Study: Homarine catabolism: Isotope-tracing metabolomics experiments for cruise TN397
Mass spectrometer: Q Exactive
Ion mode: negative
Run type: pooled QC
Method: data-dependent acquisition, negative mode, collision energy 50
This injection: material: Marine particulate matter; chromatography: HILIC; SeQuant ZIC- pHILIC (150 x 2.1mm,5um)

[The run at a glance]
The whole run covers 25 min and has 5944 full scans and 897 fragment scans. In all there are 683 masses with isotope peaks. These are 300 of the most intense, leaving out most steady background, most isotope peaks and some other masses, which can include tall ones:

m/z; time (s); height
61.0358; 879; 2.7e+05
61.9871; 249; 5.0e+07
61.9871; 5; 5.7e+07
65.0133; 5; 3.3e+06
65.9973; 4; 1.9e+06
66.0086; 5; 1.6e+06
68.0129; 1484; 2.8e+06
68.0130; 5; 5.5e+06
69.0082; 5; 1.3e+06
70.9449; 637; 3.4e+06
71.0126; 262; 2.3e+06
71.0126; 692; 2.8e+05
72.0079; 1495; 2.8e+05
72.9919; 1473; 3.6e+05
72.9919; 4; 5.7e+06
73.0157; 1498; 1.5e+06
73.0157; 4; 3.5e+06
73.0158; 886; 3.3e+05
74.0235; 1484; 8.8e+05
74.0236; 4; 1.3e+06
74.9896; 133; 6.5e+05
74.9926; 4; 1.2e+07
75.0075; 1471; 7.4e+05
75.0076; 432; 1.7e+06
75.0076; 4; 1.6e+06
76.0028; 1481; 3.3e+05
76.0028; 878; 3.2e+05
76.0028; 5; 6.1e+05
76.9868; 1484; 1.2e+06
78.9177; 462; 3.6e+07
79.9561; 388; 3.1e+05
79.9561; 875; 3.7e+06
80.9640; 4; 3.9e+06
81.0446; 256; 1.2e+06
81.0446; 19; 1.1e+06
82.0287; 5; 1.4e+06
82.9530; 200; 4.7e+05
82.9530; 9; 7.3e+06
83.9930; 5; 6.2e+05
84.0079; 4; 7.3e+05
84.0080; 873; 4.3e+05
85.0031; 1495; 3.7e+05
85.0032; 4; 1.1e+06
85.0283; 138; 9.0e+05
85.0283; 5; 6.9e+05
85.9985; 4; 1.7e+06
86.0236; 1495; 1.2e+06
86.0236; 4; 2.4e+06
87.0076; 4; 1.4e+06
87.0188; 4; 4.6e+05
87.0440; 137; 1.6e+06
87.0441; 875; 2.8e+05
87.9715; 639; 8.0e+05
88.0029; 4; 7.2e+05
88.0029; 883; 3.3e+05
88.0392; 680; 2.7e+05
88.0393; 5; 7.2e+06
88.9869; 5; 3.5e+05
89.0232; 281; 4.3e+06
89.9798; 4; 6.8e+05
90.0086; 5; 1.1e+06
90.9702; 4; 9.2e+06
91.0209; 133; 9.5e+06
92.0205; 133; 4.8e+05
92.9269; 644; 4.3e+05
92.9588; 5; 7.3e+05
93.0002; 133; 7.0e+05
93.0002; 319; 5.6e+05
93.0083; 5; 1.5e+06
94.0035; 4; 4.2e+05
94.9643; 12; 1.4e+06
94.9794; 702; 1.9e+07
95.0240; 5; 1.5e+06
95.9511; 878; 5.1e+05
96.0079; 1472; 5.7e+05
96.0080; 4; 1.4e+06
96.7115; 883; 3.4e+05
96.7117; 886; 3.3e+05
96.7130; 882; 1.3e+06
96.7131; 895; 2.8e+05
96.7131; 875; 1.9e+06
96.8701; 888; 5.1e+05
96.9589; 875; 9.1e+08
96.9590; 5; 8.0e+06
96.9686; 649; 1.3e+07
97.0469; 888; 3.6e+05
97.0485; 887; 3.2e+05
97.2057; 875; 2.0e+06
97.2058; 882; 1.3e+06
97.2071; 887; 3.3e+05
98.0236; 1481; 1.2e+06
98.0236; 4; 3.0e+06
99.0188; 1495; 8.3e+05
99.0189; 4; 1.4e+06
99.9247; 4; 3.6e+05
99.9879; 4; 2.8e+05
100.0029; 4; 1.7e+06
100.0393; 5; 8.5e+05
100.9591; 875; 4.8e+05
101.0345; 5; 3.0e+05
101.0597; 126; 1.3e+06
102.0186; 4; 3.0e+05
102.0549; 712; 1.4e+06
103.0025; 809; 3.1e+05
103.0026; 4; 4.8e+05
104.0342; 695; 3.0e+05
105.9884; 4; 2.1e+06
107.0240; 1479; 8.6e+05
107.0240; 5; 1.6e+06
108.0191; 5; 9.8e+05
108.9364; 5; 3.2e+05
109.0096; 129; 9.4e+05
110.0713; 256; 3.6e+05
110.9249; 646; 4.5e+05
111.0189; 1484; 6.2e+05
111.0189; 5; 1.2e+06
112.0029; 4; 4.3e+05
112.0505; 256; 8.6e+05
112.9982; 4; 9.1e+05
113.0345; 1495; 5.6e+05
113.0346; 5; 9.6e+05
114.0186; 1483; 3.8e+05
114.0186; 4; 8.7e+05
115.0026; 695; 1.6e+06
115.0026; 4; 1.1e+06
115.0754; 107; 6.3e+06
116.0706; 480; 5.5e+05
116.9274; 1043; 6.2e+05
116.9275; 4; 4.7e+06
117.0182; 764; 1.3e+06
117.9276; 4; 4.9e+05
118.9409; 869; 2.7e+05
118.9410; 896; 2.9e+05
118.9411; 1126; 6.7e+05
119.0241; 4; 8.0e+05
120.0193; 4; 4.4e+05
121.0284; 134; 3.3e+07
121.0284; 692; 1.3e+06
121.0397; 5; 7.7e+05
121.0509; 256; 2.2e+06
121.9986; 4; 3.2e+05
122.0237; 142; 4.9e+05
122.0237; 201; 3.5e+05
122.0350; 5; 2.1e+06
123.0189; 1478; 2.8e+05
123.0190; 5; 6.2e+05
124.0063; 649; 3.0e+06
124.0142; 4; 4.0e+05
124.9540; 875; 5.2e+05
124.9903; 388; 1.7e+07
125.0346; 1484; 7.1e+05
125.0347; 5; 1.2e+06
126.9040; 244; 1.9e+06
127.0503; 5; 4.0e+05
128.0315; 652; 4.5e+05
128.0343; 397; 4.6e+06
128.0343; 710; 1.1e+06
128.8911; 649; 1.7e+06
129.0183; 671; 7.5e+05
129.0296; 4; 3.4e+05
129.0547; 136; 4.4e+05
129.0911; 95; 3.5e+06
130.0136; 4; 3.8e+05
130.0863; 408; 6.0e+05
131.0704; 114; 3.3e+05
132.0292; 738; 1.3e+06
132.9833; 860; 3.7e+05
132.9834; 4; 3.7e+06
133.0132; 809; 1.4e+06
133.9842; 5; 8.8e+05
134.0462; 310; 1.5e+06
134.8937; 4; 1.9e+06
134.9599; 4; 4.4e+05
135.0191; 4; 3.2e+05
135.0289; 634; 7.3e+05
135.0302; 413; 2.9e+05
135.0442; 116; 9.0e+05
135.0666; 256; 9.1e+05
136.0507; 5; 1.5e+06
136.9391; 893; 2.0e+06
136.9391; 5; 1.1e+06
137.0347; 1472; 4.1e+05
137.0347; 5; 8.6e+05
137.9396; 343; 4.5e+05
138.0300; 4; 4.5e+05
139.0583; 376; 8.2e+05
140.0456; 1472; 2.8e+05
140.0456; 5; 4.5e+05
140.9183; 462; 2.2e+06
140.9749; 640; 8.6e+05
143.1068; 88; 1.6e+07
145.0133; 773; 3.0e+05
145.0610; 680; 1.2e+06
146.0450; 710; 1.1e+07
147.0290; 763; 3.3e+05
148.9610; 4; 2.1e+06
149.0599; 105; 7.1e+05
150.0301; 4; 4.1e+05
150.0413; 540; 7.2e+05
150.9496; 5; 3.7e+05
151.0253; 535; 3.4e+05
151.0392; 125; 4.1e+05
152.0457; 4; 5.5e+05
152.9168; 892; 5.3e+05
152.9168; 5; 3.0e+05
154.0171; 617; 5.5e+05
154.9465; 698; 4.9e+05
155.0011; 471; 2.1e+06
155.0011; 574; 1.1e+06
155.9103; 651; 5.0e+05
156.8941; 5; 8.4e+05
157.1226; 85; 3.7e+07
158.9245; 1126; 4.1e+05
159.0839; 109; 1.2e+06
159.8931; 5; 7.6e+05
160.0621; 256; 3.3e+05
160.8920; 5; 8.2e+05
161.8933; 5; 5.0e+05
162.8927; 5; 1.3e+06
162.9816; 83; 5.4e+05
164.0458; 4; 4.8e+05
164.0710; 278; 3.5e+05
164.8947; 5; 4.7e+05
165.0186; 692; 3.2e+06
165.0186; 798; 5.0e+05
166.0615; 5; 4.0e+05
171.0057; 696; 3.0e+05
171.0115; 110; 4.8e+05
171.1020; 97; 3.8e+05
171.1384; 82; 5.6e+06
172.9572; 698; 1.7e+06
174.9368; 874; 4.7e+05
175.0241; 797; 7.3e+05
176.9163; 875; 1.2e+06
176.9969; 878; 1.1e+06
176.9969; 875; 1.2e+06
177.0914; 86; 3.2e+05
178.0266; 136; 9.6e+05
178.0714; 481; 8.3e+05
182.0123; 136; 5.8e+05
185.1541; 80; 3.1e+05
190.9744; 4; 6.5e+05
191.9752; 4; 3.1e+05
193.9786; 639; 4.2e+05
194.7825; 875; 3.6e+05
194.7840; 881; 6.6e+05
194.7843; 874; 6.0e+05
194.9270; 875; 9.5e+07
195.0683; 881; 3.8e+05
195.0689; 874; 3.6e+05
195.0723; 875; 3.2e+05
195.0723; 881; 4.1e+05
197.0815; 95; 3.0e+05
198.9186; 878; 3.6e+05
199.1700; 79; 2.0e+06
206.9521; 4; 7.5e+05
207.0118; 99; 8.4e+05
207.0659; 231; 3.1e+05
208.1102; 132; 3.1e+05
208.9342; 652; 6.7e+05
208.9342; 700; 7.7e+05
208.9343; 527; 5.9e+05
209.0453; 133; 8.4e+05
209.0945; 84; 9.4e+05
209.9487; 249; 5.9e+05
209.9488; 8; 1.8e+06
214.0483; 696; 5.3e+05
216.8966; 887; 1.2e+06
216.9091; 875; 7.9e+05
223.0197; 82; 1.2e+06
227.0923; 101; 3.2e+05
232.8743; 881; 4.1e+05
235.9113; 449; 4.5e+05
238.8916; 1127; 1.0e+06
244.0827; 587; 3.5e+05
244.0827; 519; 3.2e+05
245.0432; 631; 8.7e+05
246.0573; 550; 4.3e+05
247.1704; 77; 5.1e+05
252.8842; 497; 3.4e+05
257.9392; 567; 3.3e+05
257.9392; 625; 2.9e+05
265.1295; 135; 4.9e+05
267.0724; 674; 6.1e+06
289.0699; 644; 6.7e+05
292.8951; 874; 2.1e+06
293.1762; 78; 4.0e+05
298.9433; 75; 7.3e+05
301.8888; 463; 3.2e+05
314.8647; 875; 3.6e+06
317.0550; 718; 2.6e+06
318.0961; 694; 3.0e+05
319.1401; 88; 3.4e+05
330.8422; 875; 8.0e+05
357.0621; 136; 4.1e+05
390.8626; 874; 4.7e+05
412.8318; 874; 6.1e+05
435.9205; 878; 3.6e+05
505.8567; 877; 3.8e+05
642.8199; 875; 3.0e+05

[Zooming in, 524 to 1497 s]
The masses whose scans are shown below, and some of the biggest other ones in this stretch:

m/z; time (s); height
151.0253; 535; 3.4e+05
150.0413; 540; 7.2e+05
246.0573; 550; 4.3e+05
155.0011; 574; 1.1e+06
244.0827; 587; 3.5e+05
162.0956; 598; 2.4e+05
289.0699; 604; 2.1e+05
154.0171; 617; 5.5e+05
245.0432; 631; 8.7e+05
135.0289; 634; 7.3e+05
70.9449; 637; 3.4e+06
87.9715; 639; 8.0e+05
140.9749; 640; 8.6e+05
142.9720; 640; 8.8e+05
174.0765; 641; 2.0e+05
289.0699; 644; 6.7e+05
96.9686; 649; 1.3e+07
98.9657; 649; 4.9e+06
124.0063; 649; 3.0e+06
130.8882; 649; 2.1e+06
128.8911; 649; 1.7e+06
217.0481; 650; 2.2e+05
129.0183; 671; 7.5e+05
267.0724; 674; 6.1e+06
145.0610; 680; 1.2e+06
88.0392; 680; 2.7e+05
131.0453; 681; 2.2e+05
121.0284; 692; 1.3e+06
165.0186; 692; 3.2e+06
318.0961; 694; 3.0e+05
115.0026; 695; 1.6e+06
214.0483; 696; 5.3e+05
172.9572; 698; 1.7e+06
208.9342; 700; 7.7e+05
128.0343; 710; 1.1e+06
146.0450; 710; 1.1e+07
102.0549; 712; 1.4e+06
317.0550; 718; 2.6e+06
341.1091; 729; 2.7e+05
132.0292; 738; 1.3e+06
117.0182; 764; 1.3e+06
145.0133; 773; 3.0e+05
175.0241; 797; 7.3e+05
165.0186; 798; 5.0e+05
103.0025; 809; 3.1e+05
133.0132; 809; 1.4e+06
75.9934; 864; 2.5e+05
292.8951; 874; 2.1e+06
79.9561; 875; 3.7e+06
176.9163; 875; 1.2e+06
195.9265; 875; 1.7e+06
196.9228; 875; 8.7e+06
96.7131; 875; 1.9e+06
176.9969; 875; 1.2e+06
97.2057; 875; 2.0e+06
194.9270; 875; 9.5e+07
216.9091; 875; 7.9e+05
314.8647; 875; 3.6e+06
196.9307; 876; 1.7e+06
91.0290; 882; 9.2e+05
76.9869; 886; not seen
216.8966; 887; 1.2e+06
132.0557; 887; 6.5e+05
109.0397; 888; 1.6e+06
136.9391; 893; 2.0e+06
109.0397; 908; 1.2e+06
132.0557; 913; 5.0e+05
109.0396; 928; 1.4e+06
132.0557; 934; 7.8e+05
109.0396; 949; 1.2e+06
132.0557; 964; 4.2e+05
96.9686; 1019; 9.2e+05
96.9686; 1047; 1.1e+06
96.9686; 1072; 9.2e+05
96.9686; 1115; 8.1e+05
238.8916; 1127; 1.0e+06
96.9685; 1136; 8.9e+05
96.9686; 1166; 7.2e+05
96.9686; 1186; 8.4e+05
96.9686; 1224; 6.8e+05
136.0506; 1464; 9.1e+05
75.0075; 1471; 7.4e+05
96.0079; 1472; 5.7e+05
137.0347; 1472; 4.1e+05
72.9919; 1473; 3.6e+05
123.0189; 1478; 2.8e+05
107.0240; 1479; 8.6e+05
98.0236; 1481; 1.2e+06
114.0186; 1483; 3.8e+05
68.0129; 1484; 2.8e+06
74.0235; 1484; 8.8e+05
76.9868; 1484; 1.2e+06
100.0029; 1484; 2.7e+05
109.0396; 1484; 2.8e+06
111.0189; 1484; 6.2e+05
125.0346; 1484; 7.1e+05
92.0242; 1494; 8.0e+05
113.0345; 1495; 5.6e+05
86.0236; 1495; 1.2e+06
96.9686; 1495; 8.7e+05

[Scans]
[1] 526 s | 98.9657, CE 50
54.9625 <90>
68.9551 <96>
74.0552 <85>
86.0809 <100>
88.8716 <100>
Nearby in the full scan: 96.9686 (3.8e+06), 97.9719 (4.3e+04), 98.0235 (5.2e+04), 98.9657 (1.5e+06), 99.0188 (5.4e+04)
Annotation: Reads as inorganic or metal-containing ion.

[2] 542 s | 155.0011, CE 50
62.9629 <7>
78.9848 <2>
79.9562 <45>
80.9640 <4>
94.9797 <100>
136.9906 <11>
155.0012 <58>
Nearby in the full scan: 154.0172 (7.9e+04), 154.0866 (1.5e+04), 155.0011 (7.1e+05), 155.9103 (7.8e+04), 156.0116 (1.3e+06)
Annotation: The ion is C3H7O5S-. Likely class: Organic sulfonic acids and derivatives.
Annotated peaks:
94.9797: CH3O3S- (loss of C2H4O2)
136.9906: C3H5O4S- (loss of H2O)
155.0012: C3H7O5S- (precursor)

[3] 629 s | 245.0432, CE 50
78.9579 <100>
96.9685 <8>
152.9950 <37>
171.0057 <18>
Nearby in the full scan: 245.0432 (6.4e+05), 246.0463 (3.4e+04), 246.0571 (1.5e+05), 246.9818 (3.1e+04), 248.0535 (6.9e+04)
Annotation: The ion is C6H14O8P-.
Annotated peaks:
78.9579: O3P- (loss of C6H14O5)
96.9685: H2O4P- (loss of C6H12O4)
152.9950: C3H6O5P- (loss of C3H8O3)
171.0057: C3H8O6P- (loss of C3H6O2)

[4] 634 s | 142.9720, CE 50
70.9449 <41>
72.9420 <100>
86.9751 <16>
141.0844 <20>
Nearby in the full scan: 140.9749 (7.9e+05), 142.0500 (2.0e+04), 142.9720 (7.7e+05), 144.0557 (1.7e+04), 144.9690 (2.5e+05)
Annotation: Reads as inorganic or metal-containing ion.

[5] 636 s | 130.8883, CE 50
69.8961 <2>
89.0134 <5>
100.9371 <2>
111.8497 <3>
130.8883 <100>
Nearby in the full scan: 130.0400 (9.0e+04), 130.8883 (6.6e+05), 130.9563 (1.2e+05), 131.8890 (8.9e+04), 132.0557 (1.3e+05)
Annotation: Reads as inorganic or metal-containing ion.

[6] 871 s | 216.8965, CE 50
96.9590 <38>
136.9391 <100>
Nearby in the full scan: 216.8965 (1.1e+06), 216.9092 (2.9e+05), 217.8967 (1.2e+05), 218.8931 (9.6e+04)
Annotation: Reads as inorganic or metal-containing ion.

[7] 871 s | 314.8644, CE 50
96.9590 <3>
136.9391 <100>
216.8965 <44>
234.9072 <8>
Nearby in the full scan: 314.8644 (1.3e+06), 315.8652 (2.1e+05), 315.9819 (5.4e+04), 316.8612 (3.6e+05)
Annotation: Reads as inorganic or metal-containing ion.

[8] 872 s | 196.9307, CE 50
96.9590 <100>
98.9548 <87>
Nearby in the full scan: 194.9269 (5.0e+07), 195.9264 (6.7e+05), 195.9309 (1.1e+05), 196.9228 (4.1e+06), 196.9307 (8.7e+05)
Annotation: Reads as inorganic or metal-containing ion. The spectrum may be mixed.

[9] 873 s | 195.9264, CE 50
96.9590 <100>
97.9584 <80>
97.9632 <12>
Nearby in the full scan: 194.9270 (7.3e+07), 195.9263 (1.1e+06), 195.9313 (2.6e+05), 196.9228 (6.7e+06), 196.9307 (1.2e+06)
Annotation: Reads as inorganic or metal-containing ion. This scan alone may not settle the call.

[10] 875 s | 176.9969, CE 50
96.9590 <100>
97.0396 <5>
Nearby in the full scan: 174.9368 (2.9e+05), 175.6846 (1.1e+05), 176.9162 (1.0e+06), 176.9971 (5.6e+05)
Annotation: Ion C4H5N2O4S-, likely [M-H]- of C4H6N2O4S; structure open. This scan alone may not settle the call. The spectrum may be mixed.
Structure candidates for C4H6N2O4S [M-H]-, most likely first:
O=S(=O)(O)OCc1cnc[nH]1 (in silico): 0.18
not listed: 0.82
Annotated peaks:
96.9590: HO4S- (loss of C4H4N2)
97.0396: C4H5N2O- (loss of SO3)

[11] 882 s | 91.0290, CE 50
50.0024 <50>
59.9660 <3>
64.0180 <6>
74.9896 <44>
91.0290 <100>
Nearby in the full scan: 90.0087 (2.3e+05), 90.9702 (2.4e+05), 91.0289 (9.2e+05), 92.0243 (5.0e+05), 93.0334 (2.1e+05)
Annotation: Best ion formula, uncertain: C5H3N2-. May be an in-source fragment.
Annotated peaks:
50.0024: C3N- (loss of C2H3N)
64.0180: C4H2N- (loss of HCN)
91.0290: C5H3N2- (precursor)

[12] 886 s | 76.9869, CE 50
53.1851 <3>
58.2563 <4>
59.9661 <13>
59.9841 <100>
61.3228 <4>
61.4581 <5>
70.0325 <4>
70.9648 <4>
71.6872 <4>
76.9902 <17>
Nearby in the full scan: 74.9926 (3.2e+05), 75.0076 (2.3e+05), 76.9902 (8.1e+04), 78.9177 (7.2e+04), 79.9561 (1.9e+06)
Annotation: Reads as inorganic or metal-containing ion.

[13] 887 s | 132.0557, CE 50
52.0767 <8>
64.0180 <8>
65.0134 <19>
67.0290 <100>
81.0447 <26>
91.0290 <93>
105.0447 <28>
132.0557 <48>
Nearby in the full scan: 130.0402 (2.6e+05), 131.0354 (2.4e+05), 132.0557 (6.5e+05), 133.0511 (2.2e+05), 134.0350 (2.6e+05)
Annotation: Ion C7H6N3-, likely [M-H]- of C7H7N3; structure open. This scan alone may not settle the call.
Structure candidates for C7H7N3 [M-H]-, most likely first:
imidazo[1,2-a]pyridin-5-amine, Nc1cccc2nccn12: 0.08
1-(1H-pyrrol-2-yl)imidazole, c1c[nH]c(-n2ccnc2)c1: 0.08
1-(1H-pyrrol-3-yl)imidazole, c1cn(-c2cc[nH]c2)cn1: 0.03
not listed: 0.81
Annotated peaks:
64.0180: C4H2N- (loss of C3H4N2)
65.0134: C3HN2- (loss of C4H5N)
67.0290: C3H3N2- (loss of C4H3N)
91.0290: C5H3N2- (loss of C2H3N)
105.0447: C6H5N2- (loss of HCN)
132.0557: C7H6N3- (precursor)

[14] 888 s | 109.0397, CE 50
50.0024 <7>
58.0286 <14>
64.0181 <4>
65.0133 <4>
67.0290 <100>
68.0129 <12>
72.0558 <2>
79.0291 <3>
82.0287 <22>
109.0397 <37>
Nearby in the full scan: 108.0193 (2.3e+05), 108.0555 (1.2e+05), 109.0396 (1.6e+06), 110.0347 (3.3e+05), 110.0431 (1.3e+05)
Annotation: Best ion formula, uncertain: C5H5N2O-. This spectrum alone may not be enough to confirm it.
Annotated peaks:
50.0024: C3N- (loss of C2H5NO)
65.0133: C3HN2- (loss of C2H4O)
67.0290: C3H3N2- (loss of C2H2O)
68.0129: C3H2NO- (loss of C2H3N)
82.0287: C4H4NO- (loss of HCN)
109.0397: C5H5N2O- (precursor)

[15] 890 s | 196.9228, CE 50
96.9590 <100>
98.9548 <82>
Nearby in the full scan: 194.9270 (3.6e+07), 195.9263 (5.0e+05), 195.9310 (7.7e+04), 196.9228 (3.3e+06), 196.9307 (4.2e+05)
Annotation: Reads as inorganic or metal-containing ion.

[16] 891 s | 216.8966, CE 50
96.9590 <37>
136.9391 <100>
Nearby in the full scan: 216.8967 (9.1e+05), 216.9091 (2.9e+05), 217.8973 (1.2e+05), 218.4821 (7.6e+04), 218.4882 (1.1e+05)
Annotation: Reads as inorganic or metal-containing ion.

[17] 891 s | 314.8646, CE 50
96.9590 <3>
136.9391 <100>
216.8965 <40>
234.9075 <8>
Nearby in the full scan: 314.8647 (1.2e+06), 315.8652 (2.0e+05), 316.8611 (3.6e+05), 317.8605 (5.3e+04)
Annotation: Reads as inorganic or metal-containing ion.

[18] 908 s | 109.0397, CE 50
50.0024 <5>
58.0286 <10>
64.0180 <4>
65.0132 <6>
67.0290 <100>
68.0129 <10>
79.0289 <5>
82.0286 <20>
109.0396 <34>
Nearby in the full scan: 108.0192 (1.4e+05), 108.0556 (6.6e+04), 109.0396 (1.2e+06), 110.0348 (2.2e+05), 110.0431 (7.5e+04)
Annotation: Best ion formula, uncertain: C5H5N2O-. This spectrum alone may not be enough to confirm it.
Annotated peaks:
50.0024: C3N- (loss of C2H5NO)
64.0180: C4H2N- (loss of CH3NO)
65.0132: C3HN2- (loss of C2H4O)
67.0290: C3H3N2- (loss of C2H2O)
68.0129: C3H2NO- (loss of C2H3N)
79.0289: C4H3N2- (loss of CH2O)
82.0286: C4H4NO- (loss of HCN)
109.0396: C5H5N2O- (precursor)

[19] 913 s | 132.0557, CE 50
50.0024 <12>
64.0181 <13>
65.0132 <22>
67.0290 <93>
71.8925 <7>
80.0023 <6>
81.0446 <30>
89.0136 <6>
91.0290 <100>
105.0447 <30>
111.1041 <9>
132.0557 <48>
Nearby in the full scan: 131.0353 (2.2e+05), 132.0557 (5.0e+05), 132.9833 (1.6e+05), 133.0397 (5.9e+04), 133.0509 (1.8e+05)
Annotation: Best ion formula, uncertain: C7H6N3-. This spectrum alone may not be enough to confirm it.
Annotated peaks:
50.0024: C3N- (loss of C4H6N2)
64.0181: C4H2N- (loss of C3H4N2)
65.0132: C3HN2- (loss of C4H5N)
67.0290: C3H3N2- (loss of C4H3N)
91.0290: C5H3N2- (loss of C2H3N)
105.0447: C6H5N2- (loss of HCN)
132.0557: C7H6N3- (precursor)

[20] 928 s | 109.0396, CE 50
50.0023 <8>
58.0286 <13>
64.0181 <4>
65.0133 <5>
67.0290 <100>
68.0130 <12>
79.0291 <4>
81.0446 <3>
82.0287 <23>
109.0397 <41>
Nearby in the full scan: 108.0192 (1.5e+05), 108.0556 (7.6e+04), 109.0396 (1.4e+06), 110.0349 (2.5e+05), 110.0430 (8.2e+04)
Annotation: Best ion formula, uncertain: C5H5N2O-. This spectrum alone may not be enough to confirm it.
Annotated peaks:
50.0023: C3N- (loss of C2H5NO)
64.0181: C4H2N- (loss of CH3NO)
65.0133: C3HN2- (loss of C2H4O)
67.0290: C3H3N2- (loss of C2H2O)
68.0130: C3H2NO- (loss of C2H3N)
82.0287: C4H4NO- (loss of HCN)
109.0397: C5H5N2O- (precursor)

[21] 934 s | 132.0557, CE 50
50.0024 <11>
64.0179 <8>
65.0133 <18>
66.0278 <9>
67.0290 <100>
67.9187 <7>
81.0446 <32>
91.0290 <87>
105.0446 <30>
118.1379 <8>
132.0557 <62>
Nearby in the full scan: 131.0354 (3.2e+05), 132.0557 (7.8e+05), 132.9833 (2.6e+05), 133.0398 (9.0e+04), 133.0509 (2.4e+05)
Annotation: Best ion formula, uncertain: C7H6N3-. This spectrum alone may not be enough to confirm it.
Annotated peaks:
50.0024: C3N- (loss of C4H6N2)
64.0179: C4H2N- (loss of C3H4N2)
65.0133: C3HN2- (loss of C4H5N)
67.0290: C3H3N2- (loss of C4H3N)
91.0290: C5H3N2- (loss of C2H3N)
105.0446: C6H5N2- (loss of HCN)
132.0557: C7H6N3- (precursor)

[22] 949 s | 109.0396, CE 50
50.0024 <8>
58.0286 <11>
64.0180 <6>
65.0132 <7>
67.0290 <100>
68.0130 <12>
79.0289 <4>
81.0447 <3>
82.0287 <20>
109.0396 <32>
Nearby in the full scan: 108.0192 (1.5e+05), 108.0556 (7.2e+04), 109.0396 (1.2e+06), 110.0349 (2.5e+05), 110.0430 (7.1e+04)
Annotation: Best ion formula, uncertain: C5H5N2O-. This spectrum alone may not be enough to confirm it.
Annotated peaks:
50.0024: C3N- (loss of C2H5NO)
64.0180: C4H2N- (loss of CH3NO)
65.0132: C3HN2- (loss of C2H4O)
67.0290: C3H3N2- (loss of C2H2O)
68.0130: C3H2NO- (loss of C2H3N)
82.0287: C4H4NO- (loss of HCN)
109.0396: C5H5N2O- (precursor)

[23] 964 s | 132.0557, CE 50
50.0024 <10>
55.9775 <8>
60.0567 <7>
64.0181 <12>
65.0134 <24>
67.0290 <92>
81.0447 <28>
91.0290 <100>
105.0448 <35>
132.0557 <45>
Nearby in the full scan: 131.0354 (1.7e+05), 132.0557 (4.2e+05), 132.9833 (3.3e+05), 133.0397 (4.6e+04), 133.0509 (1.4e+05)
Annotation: Best ion formula, uncertain: C7H6N3-. This spectrum alone may not be enough to confirm it.
Annotated peaks:
50.0024: C3N- (loss of C4H6N2)
64.0181: C4H2N- (loss of C3H4N2)
65.0134: C3HN2- (loss of C4H5N)
67.0290: C3H3N2- (loss of C4H3N)
91.0290: C5H3N2- (loss of C2H3N)
105.0448: C6H5N2- (loss of HCN)
132.0557: C7H6N3- (precursor)

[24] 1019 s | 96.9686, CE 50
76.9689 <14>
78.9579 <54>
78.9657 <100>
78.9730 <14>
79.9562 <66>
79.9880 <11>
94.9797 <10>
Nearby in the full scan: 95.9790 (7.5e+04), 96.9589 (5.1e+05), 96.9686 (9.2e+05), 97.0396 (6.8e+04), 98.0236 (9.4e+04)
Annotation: Reads as inorganic or metal-containing ion.

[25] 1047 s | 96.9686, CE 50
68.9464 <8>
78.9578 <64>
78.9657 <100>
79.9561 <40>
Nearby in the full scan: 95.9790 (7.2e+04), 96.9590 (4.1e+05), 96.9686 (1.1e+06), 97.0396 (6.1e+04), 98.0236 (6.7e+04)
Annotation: Reads as inorganic or metal-containing ion. This scan alone may not settle the call.

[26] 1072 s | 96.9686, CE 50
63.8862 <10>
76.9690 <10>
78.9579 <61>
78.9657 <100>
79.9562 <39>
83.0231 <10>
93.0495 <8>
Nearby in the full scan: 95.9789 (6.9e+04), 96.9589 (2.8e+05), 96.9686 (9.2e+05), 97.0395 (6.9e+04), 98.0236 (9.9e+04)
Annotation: Reads as inorganic or metal-containing ion.

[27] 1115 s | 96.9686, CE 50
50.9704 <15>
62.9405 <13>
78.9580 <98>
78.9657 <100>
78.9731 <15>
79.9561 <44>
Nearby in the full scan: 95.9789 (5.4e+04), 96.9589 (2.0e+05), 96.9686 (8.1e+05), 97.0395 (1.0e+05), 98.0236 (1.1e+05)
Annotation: Reads as inorganic or metal-containing ion. This scan alone may not settle the call.

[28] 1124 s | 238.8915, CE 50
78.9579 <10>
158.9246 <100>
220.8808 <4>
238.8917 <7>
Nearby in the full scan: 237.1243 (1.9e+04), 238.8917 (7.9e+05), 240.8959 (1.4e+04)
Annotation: Reads as inorganic or metal-containing ion.

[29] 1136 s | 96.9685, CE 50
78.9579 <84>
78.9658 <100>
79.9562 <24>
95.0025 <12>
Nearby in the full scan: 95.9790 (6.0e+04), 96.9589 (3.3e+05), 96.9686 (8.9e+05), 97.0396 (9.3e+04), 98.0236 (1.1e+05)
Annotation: Reads as inorganic or metal-containing ion.

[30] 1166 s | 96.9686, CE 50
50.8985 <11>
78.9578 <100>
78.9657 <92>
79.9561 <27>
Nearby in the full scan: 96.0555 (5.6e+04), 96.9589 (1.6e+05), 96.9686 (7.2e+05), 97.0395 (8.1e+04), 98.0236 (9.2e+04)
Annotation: Reads as inorganic or metal-containing ion.

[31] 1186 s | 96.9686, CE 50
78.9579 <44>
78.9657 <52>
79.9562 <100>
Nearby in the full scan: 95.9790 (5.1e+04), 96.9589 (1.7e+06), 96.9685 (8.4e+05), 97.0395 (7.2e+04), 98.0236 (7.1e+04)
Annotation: Reads as inorganic or metal-containing ion. This scan alone may not settle the call. The spectrum may be mixed.

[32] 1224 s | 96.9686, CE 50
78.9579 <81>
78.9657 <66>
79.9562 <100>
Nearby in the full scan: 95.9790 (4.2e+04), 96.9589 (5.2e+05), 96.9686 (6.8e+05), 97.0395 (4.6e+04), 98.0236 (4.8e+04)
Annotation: Reads as inorganic or metal-containing ion.

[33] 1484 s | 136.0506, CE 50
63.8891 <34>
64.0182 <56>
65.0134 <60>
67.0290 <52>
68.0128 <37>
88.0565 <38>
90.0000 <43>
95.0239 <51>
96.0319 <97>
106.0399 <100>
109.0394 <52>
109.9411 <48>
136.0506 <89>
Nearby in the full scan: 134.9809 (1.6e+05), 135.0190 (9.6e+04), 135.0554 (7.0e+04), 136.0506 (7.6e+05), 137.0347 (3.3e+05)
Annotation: Best ion formula, uncertain: C6H6N3O-. This spectrum alone may not be enough to confirm it.
Annotated peaks:
64.0182: C4H2N- (loss of C2H4N2O)
65.0134: C3HN2- (loss of C3H5NO)
67.0290: C3H3N2- (loss of C3H3NO)
68.0128: C3H2NO- (loss of C3H4N2)
95.0239: C4H3N2O- (loss of C2H3N)
96.0319: C4H4N2O-•
106.0399: C5H4N3- (loss of CH2O)
109.0394: C5H5N2O- (loss of HCN)
136.0506: C6H6N3O- (precursor)

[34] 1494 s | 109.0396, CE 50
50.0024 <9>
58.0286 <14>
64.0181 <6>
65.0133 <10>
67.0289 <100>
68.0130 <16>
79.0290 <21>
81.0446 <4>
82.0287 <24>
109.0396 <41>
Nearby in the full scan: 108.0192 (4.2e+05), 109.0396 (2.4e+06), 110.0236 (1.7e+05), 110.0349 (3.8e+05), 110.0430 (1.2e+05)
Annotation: Best ion formula, uncertain: C5H5N2O-. This spectrum alone may not be enough to confirm it.
Annotated peaks:
50.0024: C3N- (loss of C2H5NO)
64.0181: C4H2N- (loss of CH3NO)
65.0133: C3HN2- (loss of C2H4O)
67.0289: C3H3N2- (loss of C2H2O)
68.0130: C3H2NO- (loss of C2H3N)
79.0290: C4H3N2- (loss of CH2O)
82.0287: C4H4NO- (loss of HCN)
109.0396: C5H5N2O- (precursor)

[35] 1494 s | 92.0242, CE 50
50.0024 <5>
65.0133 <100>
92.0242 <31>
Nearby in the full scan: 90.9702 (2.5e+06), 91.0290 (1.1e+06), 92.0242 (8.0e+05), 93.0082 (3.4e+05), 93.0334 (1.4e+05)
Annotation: Ion C4H2N3-, likely [M-H]- of C4H3N3; structure open. This scan alone may not settle the call.
Annotated peaks:
50.0024: C3N- (loss of CH2N2)
65.0133: C3HN2- (loss of HCN)
92.0242: C4H2N3- (precursor)

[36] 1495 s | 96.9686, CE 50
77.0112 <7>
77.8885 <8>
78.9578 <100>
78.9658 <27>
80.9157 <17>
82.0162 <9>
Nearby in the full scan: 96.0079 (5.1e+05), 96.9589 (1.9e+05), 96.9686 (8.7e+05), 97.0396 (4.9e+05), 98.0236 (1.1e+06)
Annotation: Reads as inorganic or metal-containing ion. The spectrum may be mixed.

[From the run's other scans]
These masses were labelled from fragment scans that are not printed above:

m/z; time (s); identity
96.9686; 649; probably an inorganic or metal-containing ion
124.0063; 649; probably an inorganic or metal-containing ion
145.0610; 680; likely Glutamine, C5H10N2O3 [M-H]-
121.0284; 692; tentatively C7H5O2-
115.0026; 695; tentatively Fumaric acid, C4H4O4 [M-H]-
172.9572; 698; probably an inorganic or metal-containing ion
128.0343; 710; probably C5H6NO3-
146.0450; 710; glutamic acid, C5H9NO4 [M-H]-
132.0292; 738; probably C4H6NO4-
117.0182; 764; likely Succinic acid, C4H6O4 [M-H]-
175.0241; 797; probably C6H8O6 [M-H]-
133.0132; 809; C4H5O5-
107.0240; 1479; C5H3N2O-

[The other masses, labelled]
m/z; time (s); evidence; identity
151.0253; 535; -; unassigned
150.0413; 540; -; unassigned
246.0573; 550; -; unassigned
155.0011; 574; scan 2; C3H7O5S-
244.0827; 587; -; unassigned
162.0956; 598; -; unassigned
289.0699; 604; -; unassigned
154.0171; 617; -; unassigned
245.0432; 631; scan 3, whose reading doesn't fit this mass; unassigned
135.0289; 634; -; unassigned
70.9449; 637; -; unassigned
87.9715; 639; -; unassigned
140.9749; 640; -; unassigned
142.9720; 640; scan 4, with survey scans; probably an isotope peak of 140.9749
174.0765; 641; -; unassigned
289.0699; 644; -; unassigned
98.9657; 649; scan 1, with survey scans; probably an isotope peak of 96.9686
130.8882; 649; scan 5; probably an inorganic or metal-containing ion
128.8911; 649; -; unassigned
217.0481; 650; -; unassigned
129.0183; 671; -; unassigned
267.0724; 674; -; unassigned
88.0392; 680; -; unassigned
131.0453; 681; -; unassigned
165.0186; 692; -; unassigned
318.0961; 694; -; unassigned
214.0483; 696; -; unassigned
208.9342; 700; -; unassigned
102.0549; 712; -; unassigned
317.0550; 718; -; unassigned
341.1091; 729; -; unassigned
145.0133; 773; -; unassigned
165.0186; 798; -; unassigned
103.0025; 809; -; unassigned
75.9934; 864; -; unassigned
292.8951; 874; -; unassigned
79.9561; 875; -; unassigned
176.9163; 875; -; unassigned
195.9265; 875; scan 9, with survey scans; probably an isotope peak of 194.9270
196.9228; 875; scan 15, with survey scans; probably an isotope peak of 194.9270
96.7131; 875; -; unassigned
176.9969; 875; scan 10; probably C4H6N2O4S [M-H]- (the spectrum may be mixed)
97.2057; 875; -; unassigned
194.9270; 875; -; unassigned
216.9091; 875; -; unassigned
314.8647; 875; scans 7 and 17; probably an inorganic or metal-containing ion
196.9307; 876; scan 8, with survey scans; probably an isotope peak of 194.9270
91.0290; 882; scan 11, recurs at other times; tentatively C5H3N2- (perhaps background, or a peak's tail)
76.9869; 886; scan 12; probably an inorganic or metal-containing ion (not in the survey scan, so doubtful)
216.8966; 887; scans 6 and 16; probably an inorganic or metal-containing ion
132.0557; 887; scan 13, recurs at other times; probably C7H7N3 [M-H]- (perhaps background, or a peak's tail)
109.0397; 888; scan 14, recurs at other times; tentatively C5H5N2O- (perhaps background, or a peak's tail)
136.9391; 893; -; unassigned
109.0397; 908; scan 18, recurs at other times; tentatively C5H5N2O- (perhaps background, or a peak's tail)
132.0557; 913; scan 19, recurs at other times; tentatively C7H6N3- (perhaps background, or a peak's tail)
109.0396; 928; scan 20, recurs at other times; tentatively C5H5N2O- (perhaps background, or a peak's tail)
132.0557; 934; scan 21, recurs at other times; tentatively C7H6N3- (perhaps background, or a peak's tail)
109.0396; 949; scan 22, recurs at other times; tentatively C5H5N2O- (perhaps background, or a peak's tail)
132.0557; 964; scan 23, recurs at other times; tentatively C7H6N3- (perhaps background, or a peak's tail)
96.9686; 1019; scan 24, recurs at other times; probably an inorganic or metal-containing ion (perhaps background, or a peak's tail)
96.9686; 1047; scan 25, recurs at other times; probably an inorganic or metal-containing ion (perhaps background, or a peak's tail)
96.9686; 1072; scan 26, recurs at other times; probably an inorganic or metal-containing ion (perhaps background, or a peak's tail)
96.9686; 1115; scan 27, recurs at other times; probably an inorganic or metal-containing ion (perhaps background, or a peak's tail)
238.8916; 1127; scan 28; probably an inorganic or metal-containing ion
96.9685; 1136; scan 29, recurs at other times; probably an inorganic or metal-containing ion (perhaps background, or a peak's tail)
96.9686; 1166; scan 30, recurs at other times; probably an inorganic or metal-containing ion (perhaps background, or a peak's tail)
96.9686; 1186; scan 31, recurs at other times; probably an inorganic or metal-containing ion (perhaps background, or a peak's tail)
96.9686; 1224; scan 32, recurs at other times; probably an inorganic or metal-containing ion (perhaps background, or a peak's tail)
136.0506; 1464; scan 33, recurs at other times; tentatively C6H6N3O- (perhaps background, or a peak's tail)
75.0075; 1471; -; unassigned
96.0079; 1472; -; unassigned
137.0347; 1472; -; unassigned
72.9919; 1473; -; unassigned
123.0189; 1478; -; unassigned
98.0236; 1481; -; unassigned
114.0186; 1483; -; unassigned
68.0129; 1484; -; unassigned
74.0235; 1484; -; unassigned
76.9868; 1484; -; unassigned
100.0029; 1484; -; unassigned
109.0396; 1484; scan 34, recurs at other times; tentatively C5H5N2O- (perhaps background, or a peak's tail)
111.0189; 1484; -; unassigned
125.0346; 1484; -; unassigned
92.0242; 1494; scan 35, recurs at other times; probably C4H3N3 [M-H]- (perhaps background, or a peak's tail)
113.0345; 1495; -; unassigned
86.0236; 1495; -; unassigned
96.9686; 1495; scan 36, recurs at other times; probably an inorganic or metal-containing ion (perhaps background, or a peak's tail)